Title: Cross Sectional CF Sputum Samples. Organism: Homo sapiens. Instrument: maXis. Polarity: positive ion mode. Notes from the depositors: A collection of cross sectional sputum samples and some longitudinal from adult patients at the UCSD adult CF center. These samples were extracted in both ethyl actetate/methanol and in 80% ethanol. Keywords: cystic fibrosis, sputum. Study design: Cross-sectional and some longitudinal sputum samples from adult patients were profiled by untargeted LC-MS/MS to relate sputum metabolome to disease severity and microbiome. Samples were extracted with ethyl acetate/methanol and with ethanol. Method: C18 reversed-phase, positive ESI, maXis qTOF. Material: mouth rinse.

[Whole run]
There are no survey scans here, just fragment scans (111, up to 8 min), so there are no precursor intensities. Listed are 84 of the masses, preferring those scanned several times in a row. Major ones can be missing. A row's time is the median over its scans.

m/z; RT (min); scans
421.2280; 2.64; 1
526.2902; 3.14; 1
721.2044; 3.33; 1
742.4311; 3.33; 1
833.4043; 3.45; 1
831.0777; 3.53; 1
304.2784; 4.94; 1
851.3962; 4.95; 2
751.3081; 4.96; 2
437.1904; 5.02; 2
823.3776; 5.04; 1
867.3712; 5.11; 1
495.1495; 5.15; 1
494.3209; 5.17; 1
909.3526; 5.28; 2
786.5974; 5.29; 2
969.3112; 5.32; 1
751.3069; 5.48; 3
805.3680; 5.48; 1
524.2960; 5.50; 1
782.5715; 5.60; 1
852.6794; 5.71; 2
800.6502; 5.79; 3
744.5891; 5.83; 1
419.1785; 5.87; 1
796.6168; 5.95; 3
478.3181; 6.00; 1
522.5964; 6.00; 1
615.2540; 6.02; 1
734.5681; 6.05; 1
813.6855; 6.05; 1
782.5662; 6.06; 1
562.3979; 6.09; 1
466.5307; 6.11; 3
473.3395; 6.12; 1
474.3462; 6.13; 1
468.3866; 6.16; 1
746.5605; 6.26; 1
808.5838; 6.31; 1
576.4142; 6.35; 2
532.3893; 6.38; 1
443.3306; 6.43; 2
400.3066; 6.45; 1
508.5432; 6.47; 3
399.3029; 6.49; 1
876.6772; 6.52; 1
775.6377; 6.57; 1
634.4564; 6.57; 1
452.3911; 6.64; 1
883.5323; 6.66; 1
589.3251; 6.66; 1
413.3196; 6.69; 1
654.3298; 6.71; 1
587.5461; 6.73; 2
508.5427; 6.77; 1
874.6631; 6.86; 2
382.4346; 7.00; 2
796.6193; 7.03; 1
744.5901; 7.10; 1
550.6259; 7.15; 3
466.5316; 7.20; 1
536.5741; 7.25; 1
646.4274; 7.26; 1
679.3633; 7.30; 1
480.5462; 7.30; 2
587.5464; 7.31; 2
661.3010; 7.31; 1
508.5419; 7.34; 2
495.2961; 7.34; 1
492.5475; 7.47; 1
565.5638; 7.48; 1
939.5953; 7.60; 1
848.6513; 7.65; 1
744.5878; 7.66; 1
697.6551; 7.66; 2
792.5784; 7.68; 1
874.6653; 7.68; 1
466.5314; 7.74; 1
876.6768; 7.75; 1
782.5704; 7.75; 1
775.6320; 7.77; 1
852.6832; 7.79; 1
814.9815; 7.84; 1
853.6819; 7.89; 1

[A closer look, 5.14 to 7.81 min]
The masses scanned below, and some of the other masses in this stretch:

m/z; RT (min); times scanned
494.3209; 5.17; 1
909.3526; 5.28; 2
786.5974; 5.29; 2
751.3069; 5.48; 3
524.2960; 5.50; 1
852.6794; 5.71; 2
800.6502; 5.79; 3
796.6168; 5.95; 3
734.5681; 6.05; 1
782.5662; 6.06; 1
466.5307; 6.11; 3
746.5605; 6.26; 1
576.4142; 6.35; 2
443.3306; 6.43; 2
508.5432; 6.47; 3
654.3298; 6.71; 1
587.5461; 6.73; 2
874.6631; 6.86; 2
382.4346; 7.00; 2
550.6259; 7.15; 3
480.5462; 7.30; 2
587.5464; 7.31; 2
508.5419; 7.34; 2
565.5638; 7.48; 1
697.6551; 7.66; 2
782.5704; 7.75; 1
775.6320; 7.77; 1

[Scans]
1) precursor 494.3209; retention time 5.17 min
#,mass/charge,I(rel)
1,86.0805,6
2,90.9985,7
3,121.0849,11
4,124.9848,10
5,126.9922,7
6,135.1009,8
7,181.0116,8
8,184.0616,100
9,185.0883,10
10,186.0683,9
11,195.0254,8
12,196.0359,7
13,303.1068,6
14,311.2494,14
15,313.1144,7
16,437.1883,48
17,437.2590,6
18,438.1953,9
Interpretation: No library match. No formula scored well.

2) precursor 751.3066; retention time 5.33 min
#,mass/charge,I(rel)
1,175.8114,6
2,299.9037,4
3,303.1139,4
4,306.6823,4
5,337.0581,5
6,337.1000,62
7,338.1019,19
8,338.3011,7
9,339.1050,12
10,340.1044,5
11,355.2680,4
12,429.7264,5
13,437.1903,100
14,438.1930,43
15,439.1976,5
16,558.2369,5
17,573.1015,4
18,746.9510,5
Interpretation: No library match. Tentative formulas, best first: C40H51N2O8S2+ 0.27.

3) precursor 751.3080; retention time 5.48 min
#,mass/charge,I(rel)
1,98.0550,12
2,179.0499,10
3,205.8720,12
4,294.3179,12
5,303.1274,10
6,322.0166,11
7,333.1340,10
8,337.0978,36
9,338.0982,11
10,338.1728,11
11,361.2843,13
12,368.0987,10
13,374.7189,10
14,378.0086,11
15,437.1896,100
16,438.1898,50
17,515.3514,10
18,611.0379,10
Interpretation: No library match. Tentative formulas, best first: C40H51N2O8S2+ 0.19.

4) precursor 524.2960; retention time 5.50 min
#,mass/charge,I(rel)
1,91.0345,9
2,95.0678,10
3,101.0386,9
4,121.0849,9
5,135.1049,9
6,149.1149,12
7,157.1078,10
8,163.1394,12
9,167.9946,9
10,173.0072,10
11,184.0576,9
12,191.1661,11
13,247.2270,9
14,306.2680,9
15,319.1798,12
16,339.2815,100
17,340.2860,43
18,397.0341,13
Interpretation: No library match. No formula scored well.

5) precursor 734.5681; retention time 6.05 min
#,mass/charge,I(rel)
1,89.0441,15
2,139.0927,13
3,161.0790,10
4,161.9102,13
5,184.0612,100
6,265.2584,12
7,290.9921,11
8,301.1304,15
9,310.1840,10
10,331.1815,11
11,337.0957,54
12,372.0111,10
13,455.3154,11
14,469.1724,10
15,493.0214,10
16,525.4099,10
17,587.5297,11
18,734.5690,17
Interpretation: Best ion formula, uncertain: C40H81NO8P+.

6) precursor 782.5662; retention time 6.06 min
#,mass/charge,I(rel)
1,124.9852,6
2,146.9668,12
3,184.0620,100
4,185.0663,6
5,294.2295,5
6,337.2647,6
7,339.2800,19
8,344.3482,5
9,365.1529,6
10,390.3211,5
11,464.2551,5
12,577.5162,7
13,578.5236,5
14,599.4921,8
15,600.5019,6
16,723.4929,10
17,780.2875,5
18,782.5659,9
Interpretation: Tentatively the lipid PC O-34:2;O (C42H82NO8P, [M+Na]+). Confidence 0.58.
Annotated peaks:
- 124.9852: C3H2NaO4+
- 294.2295: C14H32NO5+
- 390.3211: C21H44NO5+
- 723.4929: C39H73NaO8P+ loss of C3H9N
- 782.5659: C42H82NNaO8P+ precursor

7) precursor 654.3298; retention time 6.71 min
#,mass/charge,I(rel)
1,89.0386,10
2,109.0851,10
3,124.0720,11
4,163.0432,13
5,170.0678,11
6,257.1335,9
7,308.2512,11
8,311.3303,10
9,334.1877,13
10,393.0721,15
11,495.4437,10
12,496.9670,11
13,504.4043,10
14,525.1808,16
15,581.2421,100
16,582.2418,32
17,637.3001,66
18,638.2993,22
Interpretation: Best ion formula, uncertain: C33H54NO8P2+. The call may need more than this one scan. Confidence 0.60.
Annotated peaks:
- 89.0386: C7H5+
- 257.1335: C20H17+
- 311.3303: C21H43O+
- 504.4043: C31H54NO4+
- 525.1808: C25H35O8P2+
- 581.2421: C29H43O8P2+ loss of C4H11N
- 582.2418: C28H42NO8P2+ loss of C5H12
- 638.2993: C32H50NO8P2+ loss of CH4

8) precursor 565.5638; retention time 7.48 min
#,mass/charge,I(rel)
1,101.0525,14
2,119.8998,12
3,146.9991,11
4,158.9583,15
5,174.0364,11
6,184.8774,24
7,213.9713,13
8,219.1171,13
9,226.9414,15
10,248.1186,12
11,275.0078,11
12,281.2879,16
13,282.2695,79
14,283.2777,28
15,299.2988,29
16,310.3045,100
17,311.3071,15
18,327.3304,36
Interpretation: Best ion formula, uncertain: C36H73N2O2+. Much of the strong signal is not assigned to this ion.

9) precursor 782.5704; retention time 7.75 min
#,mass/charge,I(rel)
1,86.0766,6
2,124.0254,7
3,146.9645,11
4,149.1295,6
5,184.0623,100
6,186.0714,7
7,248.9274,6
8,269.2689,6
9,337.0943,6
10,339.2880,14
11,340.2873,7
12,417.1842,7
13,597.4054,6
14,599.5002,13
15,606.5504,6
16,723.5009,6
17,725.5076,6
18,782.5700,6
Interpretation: Best ion formula, uncertain: C44H81NO8P+. This scan alone may not settle the call. Much of the strong signal is not assigned to this ion.

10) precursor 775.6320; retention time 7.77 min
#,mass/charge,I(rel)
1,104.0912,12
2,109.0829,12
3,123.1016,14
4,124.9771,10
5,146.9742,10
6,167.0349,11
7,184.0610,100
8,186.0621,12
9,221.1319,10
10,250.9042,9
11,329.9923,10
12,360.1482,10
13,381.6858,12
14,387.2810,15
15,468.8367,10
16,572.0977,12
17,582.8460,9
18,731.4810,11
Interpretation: Tentatively the lipid PE O-38:2 (C43H84NO7P, [M+NH4]+). Confidence 0.58.
Annotated peaks:
- 167.0349: C8H7O4+
- 186.0621: C7H10N2O4+•
- 221.1319: C17H17+

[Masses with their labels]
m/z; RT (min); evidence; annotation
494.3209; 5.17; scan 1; unknown
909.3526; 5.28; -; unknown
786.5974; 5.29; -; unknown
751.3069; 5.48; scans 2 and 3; unknown
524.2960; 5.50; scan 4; unknown
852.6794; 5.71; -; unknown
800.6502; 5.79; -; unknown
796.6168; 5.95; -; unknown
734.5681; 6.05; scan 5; tentatively C40H81NO8P+
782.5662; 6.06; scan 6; tentatively PC O-34:2;O, C42H82NO8P [M+Na]+
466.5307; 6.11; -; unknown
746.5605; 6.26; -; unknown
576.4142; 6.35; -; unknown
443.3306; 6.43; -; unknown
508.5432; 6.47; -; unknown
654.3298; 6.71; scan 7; tentatively C33H54NO8P2+
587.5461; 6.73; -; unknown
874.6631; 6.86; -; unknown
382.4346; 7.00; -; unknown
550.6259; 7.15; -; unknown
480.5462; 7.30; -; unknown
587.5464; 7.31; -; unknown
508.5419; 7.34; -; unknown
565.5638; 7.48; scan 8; tentatively C36H73N2O2+ (the spectrum may be mixed)
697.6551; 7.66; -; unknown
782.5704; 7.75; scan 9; tentatively C44H81NO8P+ (the spectrum may be mixed)
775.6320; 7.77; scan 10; tentatively PE O-38:2, C43H84NO7P [M+NH4]+